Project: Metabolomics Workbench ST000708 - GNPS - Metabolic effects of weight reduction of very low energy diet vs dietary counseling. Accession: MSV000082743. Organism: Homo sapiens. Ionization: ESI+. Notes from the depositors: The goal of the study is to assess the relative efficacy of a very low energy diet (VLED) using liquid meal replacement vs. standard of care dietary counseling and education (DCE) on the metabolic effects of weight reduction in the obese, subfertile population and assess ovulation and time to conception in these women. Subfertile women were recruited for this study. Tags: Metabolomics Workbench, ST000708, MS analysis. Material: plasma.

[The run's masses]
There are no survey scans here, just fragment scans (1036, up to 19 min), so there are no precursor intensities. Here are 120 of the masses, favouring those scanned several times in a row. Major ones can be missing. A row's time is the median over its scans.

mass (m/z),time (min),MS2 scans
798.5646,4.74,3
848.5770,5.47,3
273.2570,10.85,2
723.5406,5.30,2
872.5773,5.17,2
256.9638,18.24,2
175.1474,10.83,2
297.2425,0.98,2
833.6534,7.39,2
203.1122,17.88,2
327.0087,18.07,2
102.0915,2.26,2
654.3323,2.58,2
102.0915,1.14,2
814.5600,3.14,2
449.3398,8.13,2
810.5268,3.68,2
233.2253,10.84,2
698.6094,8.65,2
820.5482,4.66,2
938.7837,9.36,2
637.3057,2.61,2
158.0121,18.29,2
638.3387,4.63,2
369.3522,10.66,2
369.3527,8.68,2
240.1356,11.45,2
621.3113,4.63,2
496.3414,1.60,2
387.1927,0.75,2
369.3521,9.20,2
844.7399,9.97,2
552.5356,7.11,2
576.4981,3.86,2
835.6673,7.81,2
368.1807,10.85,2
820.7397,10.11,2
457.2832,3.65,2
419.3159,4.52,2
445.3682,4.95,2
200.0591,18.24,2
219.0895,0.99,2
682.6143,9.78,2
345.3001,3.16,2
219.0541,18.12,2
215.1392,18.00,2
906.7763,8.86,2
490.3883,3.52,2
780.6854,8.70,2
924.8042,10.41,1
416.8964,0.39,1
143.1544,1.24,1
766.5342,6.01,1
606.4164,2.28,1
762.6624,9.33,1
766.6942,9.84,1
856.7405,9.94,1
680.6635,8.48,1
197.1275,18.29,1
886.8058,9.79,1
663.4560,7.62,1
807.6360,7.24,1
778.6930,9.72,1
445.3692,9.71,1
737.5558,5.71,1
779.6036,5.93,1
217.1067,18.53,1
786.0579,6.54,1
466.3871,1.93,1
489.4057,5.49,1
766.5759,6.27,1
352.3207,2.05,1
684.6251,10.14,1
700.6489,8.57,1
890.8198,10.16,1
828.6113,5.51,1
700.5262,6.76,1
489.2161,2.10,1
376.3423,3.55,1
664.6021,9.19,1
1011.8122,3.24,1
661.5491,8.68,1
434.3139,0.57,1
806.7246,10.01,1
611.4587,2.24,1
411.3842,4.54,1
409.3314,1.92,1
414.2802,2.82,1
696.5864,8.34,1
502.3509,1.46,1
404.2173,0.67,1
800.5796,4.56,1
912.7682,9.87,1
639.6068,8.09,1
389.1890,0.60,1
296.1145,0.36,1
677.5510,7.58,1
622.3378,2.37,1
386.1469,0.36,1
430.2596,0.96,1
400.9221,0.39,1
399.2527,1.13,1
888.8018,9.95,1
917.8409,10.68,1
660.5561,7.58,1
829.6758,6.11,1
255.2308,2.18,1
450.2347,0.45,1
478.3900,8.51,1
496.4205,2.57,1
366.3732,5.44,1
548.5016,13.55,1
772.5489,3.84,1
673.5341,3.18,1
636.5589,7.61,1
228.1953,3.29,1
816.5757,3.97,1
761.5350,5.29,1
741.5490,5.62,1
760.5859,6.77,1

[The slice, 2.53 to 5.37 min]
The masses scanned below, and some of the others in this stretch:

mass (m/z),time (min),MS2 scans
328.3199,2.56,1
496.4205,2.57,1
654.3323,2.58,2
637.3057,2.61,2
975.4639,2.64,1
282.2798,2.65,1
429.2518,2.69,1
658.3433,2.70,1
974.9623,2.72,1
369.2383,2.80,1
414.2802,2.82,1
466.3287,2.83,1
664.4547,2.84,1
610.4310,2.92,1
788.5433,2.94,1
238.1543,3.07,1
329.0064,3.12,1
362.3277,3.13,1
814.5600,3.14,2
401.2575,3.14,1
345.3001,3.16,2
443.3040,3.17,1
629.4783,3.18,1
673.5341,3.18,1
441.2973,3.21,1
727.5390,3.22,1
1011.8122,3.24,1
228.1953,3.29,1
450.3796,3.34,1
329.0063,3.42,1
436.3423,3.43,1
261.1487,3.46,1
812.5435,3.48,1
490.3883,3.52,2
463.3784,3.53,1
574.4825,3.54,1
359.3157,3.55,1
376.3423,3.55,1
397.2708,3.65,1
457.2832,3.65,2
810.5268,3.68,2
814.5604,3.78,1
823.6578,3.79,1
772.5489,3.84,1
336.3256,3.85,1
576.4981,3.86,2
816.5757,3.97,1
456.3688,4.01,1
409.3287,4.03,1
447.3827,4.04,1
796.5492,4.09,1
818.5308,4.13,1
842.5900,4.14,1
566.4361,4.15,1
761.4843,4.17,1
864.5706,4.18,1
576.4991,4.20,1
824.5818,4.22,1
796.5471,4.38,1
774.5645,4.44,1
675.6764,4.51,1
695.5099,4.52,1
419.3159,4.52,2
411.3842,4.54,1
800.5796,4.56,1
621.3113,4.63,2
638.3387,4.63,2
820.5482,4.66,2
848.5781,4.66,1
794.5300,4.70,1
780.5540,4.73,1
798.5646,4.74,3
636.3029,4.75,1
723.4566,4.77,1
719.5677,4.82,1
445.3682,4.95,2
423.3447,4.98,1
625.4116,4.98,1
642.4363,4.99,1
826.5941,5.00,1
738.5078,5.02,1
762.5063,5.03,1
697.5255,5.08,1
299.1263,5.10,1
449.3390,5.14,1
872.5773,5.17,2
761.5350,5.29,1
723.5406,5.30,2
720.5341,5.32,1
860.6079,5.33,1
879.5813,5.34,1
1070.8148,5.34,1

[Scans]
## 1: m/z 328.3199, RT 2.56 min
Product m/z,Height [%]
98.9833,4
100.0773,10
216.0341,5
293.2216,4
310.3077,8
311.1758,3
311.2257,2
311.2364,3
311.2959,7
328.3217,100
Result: Tentative composition C20H42NO2+. The call may need more than this one scan.

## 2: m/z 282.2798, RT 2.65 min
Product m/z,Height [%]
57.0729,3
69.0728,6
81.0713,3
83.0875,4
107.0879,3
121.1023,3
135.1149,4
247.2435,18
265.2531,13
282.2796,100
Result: The ion is C18H36NO+. Estimated probability 1.00.
Fragment ions:
  247.2435 C18H31+ loss of H2O + NH3
  265.2531 C18H33O+ loss of NH3
  282.2796 C18H36NO+ (precursor)

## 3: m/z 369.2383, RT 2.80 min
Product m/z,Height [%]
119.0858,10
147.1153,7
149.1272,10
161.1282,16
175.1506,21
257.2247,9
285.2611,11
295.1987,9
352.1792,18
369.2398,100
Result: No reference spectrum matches. No formula scored well. By mass alone: 119.0858 C9H11+.

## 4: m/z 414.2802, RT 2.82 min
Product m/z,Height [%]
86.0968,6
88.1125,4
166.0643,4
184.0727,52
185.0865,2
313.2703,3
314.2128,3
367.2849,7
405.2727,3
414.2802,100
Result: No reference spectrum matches. No formula scored well. By mass alone: 88.1125 C5H14N+, 86.0968 C5H12N+.

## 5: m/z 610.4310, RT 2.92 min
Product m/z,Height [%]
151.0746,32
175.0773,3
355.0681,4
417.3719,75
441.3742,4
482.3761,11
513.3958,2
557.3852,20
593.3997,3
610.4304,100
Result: Likely formula C34H56O8 ([M+NH4]+, ion C34H60NO8+). Estimated probability 1.00. Class: Prenol lipids.
Fragment ions:
  151.0746 C9H11O2+
  417.3719 C28H49O2+
  441.3742 C30H49O2+
  482.3761 C32H50O3+•
  557.3852 C34H53O6+ loss of 2 H2O + NH3
  610.4304 C34H60NO8+ (precursor)
Possible structures for C34H56O8 [M+NH4]+ (probability):
  Cc1c(OC2OC(C(=O)O)C(O)C(O)C2O)cc2c(c1C)OC(C)(CCCC(C)CCCC(C)CCCC(C)C)CC2 (in silico): 0.19
  not listed: 0.81

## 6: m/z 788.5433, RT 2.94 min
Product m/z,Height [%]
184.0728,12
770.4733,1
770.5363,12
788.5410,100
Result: Tentative composition C42H79NO10P+. Estimated probability 0.84.
Fragment ions:
  184.0728 C5H15NO4P+
  770.5363 C42H77NO9P+ loss of H2O
  788.5410 C42H79NO10P+ (precursor)

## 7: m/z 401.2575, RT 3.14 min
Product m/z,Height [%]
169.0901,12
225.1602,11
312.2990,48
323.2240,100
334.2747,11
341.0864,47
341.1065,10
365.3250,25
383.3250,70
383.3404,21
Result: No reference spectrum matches. No formula scored well.

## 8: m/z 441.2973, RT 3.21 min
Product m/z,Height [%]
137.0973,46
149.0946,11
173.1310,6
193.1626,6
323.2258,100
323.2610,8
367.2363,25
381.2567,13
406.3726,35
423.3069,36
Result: Tentative composition C26H42NaO4+. This ion alone may not settle the call.

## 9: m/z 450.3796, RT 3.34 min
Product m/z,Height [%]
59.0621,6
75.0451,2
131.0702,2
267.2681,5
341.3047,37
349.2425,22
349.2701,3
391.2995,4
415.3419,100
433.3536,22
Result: [M+NH4]+ of C24H48O6; a weak lead is 3-(2,3-Dihydroxypropoxy)-2-hydroxypropyl stearate, CCCCCCCCCCCCCCCCCC(=O)OCC(O)COCC(O)CO or something close to it. Estimated probability 0.63.
Fragment ions:
  341.3047 C21H41O3+
  415.3419 C24H47O5+ loss of H2O + NH3
  433.3536 C24H49O6+ loss of NH3

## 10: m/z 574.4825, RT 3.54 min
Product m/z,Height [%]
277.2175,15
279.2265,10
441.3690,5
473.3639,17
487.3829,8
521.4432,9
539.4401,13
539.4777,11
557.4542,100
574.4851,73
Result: The ion is C36H64NO4+. Estimated probability 0.99.
Fragment ions:
  277.2175 C18H29O2+
  473.3639 C30H49O4+
  557.4542 C36H61O4+ loss of NH3
  574.4851 C36H64NO4+ (precursor)

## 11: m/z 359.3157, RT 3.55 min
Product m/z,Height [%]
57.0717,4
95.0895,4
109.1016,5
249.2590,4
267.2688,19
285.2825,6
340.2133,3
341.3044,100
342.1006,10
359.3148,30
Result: Likely the lipid MG 18:0 (C21H42O4, [M+H]+). Estimated probability 0.75.
Fragment ions:
  109.1016 C8H13+
  267.2688 C18H35O+ loss of C3H8O3
  341.3044 C21H41O3+ loss of H2O
  359.3148 C21H43O4+ (precursor)

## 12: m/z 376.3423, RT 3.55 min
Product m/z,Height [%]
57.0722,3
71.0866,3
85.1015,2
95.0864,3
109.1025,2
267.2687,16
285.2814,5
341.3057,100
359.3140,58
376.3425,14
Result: Elutes with scan 11, and the two masses fit one molecule, C21H42O4, as [M+H]+ there and [M+NH4]+ here. So this ion is probably C21H46NO4+.
Fragment ions:
  267.2687 C18H35O+
  341.3057 C21H41O3+ loss of H2O + NH3
  359.3140 C21H43O4+ loss of NH3
  376.3425 C21H46NO4+ (precursor)

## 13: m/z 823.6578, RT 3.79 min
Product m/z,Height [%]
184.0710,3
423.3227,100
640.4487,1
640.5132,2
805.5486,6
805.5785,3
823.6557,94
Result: Tentative composition C54H88NaO4+. Estimated probability 0.79. Class: Steroids and steroid derivatives.

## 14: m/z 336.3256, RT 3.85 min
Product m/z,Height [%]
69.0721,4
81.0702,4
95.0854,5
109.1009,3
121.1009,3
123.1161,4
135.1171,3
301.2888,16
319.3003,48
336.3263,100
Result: The ion is C22H42NO+. Estimated probability 0.99.
Fragment ions:
  81.0702 C6H9+
  95.0854 C7H11+
  109.1009 C8H13+
  121.1009 C9H13+
  123.1161 C9H15+
  135.1171 C10H15+
  301.2888 C22H37+ loss of H2O + NH3
  319.3003 C22H39O+ loss of NH3
  336.3263 C22H42NO+ (precursor)

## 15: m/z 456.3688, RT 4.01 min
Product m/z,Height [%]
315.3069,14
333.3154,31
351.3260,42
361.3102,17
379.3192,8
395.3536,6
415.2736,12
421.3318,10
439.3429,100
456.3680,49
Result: Likely formula C26H46O5 ([M+NH4]+, ion C26H50NO5+). Estimated probability 0.98.
Fragment ions:
  333.3154 C23H41O+
  351.3260 C23H43O2+
  361.3102 C24H41O2+
  379.3192 C24H43O3+ loss of C2H7NO2
  395.3536 C25H47O3+ loss of CH3NO2
  421.3318 C26H45O4+ loss of H2O + NH3
  439.3429 C26H47O5+ loss of NH3
  456.3680 C26H50NO5+ (precursor)
Possible structures for C26H46O5 [M+NH4]+ (probability):
  CCCCCCCCCCCCCCCCCC=C1CC(CO)(COC(C)=O)OC1=O: 0.46
  not listed: 0.54

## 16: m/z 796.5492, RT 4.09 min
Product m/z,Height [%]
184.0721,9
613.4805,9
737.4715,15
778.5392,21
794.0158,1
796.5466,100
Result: Likely the lipid PC 34:2;O (C42H80NO9P, [M+Na]+). This ion alone may not settle the call. Estimated probability 0.74.
Fragment ions:
  737.4715 C39H71NaO9P+ loss of C3H9N
  778.5392 C42H78NNaO8P+ loss of H2O
  796.5466 C42H80NNaO9P+ (precursor)

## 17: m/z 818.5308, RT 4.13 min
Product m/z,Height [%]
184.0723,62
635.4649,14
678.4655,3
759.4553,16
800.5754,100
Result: Elutes with scan 16, and together they fit one molecule, C42H80NO9P, as [M+Na]+ there and [M+2Na-H]+ here. Going by this scan only: Tentative composition C44H78NNaO9P+. This ion alone may not settle the call.

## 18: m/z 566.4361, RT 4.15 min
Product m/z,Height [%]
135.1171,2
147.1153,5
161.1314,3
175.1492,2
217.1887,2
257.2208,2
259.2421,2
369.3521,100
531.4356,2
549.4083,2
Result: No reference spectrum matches. Candidate ion formulas, none certain: C32H60N3O3S+ 0.17.

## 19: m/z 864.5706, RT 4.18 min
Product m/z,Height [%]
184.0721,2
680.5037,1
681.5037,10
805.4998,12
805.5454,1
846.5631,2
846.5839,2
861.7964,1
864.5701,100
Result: Tentative composition C46H84NNaO10P+. Estimated probability 0.55.
Fragment ions:
  805.4998 C43H75NaO10P+ loss of C3H9N
  846.5631 C46H82NNaO9P+ loss of H2O
  864.5701 C46H84NNaO10P+ (precursor)

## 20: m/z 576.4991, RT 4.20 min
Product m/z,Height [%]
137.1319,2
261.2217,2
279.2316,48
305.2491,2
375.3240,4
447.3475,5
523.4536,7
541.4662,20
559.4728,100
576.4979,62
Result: Likely formula C36H62O4 ([M+NH4]+, ion C36H66NO4+). Estimated probability 0.98.
Fragment ions:
  279.2316 C18H31O2+
  447.3475 C28H47O4+
  523.4536 C36H59O2+ loss of 2 H2O + NH3
  559.4728 C36H63O4+ loss of NH3
  576.4979 C36H66NO4+ (precursor)

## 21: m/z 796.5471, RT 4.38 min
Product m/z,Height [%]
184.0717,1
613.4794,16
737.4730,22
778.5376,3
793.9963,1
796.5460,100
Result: Lipid PC 34:2;O (C42H80NO9P, [M+Na]+); chains and positions are not fixed. Estimated probability 0.92.
Fragment ions:
  737.4730 C39H71NaO9P+ loss of C3H9N
  778.5376 C42H78NNaO8P+ loss of H2O
  796.5460 C42H80NNaO9P+ (precursor)

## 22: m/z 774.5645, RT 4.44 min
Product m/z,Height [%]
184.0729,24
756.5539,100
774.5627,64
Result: Elutes with scan 21, and the two masses fit one molecule, C42H80NO9P, as [M+Na]+ there and [M+H]+ here. Likely the lipid PC 34:2;O (C42H80NO9P, [M+H]+). Estimated probability 0.75.
Fragment ions:
  184.0729 C5H15NO4P+
  756.5539 C42H79NO8P+ loss of H2O
  774.5627 C42H81NO9P+ (precursor)

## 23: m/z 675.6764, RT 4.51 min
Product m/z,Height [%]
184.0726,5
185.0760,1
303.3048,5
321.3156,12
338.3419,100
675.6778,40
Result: The ion is C44H87N2O2+. Estimated probability 0.98.
Fragment ions:
  303.3048 C22H39+
  321.3156 C22H41O+
  338.3419 C22H44NO+
  675.6778 C44H87N2O2+ (precursor)

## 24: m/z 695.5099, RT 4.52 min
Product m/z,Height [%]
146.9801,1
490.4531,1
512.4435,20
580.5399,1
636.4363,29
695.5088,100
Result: Likely formula C37H73N2O6P ([M+Na]+, ion C37H73N2NaO6P+). Estimated probability 0.99.
Fragment ions:
  636.4363 C34H64NNaO6P+ loss of C3H9N
  695.5088 C37H73N2NaO6P+ (precursor)

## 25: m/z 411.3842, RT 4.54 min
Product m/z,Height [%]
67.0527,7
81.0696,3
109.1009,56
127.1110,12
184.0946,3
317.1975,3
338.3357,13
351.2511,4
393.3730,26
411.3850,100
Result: The ion is C26H51O3+. Estimated probability 1.00.
Fragment ions:
  81.0696 C6H9+
  109.1009 C8H13+
  127.1110 C8H15O+
  393.3730 C26H49O2+ loss of H2O
  411.3850 C26H51O3+ (precursor)

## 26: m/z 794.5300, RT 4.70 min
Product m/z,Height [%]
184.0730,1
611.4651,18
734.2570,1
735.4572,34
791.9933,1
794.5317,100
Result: Likely the lipid PC 34:3;O (C42H78NO9P, [M+Na]+). Estimated probability 0.82.
Fragment ions:
  735.4572 C39H69NaO9P+ loss of C3H9N
  794.5317 C42H78NNaO9P+ (precursor)

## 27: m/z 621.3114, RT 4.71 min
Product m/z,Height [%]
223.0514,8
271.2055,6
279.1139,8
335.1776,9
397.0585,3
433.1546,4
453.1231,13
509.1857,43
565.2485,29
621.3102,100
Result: Likely formula C33H50O7P2 ([M+H]+, ion C33H51O7P2+). Estimated probability 0.95.
Fragment ions:
  223.0514 C11H12O3P+
  271.2055 C19H27O+
  279.1139 C15H20O3P+
  397.0585 C17H19O7P2+
  433.1546 C19H31O7P2+
  453.1231 C21H27O7P2+
  509.1857 C25H35O7P2+
  565.2485 C29H43O7P2+ loss of C4H8
  621.3102 C33H51O7P2+ (precursor)

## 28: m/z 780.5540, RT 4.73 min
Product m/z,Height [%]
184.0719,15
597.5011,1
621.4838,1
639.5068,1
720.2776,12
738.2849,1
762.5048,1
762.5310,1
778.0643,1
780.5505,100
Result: The ion is C44H79NO8P+. Estimated probability 0.92.
Fragment ions:
  780.5505 C44H79NO8P+ (precursor)

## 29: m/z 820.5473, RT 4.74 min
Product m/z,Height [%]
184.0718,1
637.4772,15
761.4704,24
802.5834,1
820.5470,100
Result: Likely formula C44H80NO9P ([M+Na]+, ion C44H80NNaO9P+). Estimated probability 0.92.
Fragment ions:
  761.4704 C41H71NaO9P+ loss of C3H9N
  820.5470 C44H80NNaO9P+ (precursor)

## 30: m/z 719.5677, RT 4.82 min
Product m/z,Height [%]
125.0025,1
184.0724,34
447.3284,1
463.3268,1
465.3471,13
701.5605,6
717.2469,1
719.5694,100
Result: Likely formula C39H79N2O7P ([M+H]+, ion C39H80N2O7P+). Estimated probability 0.92.
Fragment ions:
  184.0724 C5H15NO4P+
  465.3471 C23H50N2O5P+
  701.5605 C39H78N2O6P+ loss of H2O
  719.5694 C39H80N2O7P+ (precursor)

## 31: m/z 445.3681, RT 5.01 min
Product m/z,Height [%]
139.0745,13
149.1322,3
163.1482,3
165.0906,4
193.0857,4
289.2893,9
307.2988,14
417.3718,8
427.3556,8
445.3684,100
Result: The ion is C29H49O3+. Estimated probability 0.98.
Fragment ions:
  139.0745 C8H11O2+
  149.1322 C11H17+
  163.1482 C12H19+
  165.0906 C10H13O2+
  193.0857 C11H13O3+
  289.2893 C21H37+
  307.2988 C21H39O+
  417.3718 C28H49O2+ loss of CO
  427.3556 C29H47O2+ loss of H2O
  445.3684 C29H49O3+ (precursor)

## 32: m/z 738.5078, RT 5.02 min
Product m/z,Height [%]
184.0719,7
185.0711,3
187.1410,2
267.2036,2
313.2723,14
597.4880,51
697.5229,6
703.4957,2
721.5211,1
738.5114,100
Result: The ion is C41H73NO8P+. Estimated probability 0.99.
Fragment ions:
  184.0719 C5H15NO4P+
  313.2723 C19H37O3+
  597.4880 C39H65O4+
  738.5114 C41H73NO8P+ (precursor)

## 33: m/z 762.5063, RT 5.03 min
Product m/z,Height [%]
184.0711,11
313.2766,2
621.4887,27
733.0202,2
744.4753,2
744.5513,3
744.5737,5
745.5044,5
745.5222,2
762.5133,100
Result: Precursor ion composition C43H73NO8P+; no structure assigned.
Fragment ions:
  621.4887 C41H65O4+
  745.5044 C43H72NO7P+•
  762.5133 C43H73NO8P+ (precursor)

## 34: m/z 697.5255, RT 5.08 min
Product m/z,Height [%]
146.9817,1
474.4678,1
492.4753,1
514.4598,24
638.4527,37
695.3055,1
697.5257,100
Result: Lipid SM 32:1;O2 (C37H75N2O6P, [M+Na]+); chains and positions are not fixed. Estimated probability 0.96.
Fragment ions:
  638.4527 C34H66NNaO6P+ loss of C3H9N
  697.5257 C37H75N2NaO6P+ (precursor)

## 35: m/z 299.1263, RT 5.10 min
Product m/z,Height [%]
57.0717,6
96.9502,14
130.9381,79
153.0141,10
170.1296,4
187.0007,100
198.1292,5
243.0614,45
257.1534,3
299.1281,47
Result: Likely formula C12H27O2PS2 ([M+H]+, ion C12H28O2PS2+). Estimated probability 0.95.
Fragment ions:
  96.9502 H2O2PS+
  130.9381 H4O2PS2+
  153.0141 C4H10O2PS+
  187.0007 C4H12O2PS2+
  299.1281 C12H28O2PS2+ (precursor)
Possible structures for C12H27O2PS2 [M+H]+ (probability):
  1-bis(butylsulfanyl)phosphoryloxybutane, CCCCOP(=O)(SCCCC)SCCCC: 0.08
  CC(C)COP(=O)(SCC(C)C)SCC(C)C: 0.08
  2-bis(butan-2-ylsulfanyl)phosphoryloxybutane, CCC(C)OP(=O)(SC(C)CC)SC(C)CC: 0.03
  not listed: 0.81

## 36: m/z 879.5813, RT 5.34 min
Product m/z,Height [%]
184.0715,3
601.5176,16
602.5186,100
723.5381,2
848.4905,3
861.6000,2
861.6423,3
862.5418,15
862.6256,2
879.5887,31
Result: Tentative composition C45H85NO13P+. What was isolated is the M+1 isotope of that ion. Estimated probability 0.50.

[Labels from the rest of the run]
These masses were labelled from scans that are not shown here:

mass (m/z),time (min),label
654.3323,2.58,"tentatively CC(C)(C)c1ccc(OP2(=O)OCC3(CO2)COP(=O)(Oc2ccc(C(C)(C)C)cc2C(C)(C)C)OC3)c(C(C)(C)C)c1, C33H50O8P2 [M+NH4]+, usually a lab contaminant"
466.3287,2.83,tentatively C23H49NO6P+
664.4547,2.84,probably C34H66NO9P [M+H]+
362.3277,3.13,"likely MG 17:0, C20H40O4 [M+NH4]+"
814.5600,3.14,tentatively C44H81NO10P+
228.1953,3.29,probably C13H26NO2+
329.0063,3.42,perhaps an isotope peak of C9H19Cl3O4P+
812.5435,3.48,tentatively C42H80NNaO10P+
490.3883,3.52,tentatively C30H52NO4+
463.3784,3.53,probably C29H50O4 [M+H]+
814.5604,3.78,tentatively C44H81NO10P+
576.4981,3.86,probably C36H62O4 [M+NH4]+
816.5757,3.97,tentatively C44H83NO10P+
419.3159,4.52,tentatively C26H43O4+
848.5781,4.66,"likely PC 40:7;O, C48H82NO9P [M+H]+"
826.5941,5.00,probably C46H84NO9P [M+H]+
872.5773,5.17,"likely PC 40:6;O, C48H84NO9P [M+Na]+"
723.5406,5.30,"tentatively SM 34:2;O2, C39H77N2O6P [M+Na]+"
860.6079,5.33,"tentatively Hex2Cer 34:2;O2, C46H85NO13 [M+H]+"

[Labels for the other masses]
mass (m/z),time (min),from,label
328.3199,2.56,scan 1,tentatively C20H42NO2+
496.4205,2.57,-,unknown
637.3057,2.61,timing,"probably [M+H]+ of the molecule that gives 654.3323 (C33H50O8P2), usually a lab contaminant"
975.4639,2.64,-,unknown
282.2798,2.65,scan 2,C18H36NO+
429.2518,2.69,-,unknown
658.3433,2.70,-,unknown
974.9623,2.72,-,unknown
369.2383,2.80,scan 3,unknown
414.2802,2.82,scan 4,unknown
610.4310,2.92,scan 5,probably C34H56O8 [M+NH4]+
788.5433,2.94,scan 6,tentatively C42H79NO10P+
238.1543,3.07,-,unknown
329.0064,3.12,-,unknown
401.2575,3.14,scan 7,unknown
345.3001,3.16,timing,probably [M+H]+ of the molecule that gives 362.3277 (likely MG 17:0)
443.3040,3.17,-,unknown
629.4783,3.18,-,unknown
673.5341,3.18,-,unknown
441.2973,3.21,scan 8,tentatively C26H42NaO4+
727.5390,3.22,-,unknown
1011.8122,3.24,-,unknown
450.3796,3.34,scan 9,"tentatively 3-(2,3-Dihydroxypropoxy)-2-hydroxypropyl stearate or an isomer, C24H48O6 [M+NH4]+, usually a lab contaminant"
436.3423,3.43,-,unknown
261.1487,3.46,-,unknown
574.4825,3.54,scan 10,C36H64NO4+
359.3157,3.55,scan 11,"likely MG 18:0, C21H42O4 [M+H]+"
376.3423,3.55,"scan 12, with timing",probably [M+NH4]+ of the molecule that gives 359.3157 (likely MG 18:0)
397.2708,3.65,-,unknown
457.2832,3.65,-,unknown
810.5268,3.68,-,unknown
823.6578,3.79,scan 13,tentatively C54H88NaO4+
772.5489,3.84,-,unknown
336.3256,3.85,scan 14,C22H42NO+
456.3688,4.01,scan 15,probably C26H46O5 [M+NH4]+
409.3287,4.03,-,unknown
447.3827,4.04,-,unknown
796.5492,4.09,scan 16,"likely PC 34:2;O, C42H80NO9P [M+Na]+"
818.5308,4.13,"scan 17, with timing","tentatively C44H78NNaO9P+, though it may just be [M+2Na-H]+ of the molecule that gives 796.5492 (likely PC 34:2;O)"
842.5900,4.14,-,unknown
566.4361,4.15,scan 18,unknown
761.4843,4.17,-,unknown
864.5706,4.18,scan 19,tentatively C46H84NNaO10P+
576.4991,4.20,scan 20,probably C36H62O4 [M+NH4]+
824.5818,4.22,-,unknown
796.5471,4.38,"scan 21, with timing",probably [M+Na]+ of the molecule that gives 774.5645 (likely PC 34:2;O)
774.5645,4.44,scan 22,"likely PC 34:2;O, C42H80NO9P [M+H]+"
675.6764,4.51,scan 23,C44H87N2O2+
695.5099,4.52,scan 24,probably C37H73N2O6P [M+Na]+
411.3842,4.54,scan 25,C26H51O3+
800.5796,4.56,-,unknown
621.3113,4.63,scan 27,probably C33H50O7P2 [M+H]+
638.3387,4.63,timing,probably [M+NH4]+ of the molecule that gives 621.3113 (C33H50O7P2)
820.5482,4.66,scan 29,probably C44H80NO9P [M+Na]+
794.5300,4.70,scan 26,"likely PC 34:3;O, C42H78NO9P [M+Na]+"
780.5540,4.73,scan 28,C44H79NO8P+
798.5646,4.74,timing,probably [M+H]+ of the molecule that gives 820.5482 (C44H80NO9P)
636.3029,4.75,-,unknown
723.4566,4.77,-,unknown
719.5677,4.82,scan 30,probably C39H79N2O7P [M+H]+
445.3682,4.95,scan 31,C29H49O3+
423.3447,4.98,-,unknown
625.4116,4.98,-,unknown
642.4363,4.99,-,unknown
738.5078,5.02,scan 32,C41H73NO8P+
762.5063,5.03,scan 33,C43H73NO8P+
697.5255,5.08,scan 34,"SM 32:1;O2, C37H75N2O6P [M+Na]+"
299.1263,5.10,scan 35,probably C12H27O2PS2 [M+H]+
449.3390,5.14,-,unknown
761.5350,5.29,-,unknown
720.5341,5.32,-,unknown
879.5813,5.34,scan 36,perhaps an isotope peak of C45H85NO13P+
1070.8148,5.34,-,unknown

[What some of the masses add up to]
- At 2.58 min, 2 masses probably come from one molecule, tentatively CC(C)(C)c1ccc(OP2(=O)OCC3(CO2)COP(=O)(Oc2ccc(C(C)(C)C)cc2C(C)(C)C)OC3)c(C(C)(C)C)c1 (C33H50O8P2), usually a lab contaminant: 654.3323 [M+NH4]+ and 637.3057 [M+H]+.
- At 3.13 min, 2 masses probably come from one molecule, likely MG 17:0 (C20H40O4): 362.3277 [M+NH4]+ and 345.3001 [M+H]+.
- At 3.55 min, 2 masses probably come from one molecule, likely MG 18:0 (C21H42O4): 359.3157 [M+H]+ and 376.3423 [M+NH4]+.
- At 4.44 min, 2 masses probably come from one molecule, likely PC 34:2;O (C42H80NO9P): 774.5645 [M+H]+ and 796.5471 [M+Na]+.
- At 4.63 min, 2 masses probably come from one molecule, C33H50O7P2: 621.3113 [M+H]+ and 638.3387 [M+NH4]+.
- At 4.66 min, 2 masses probably come from one molecule, C44H80NO9P: 820.5482 [M+Na]+ and 798.5646 [M+H]+.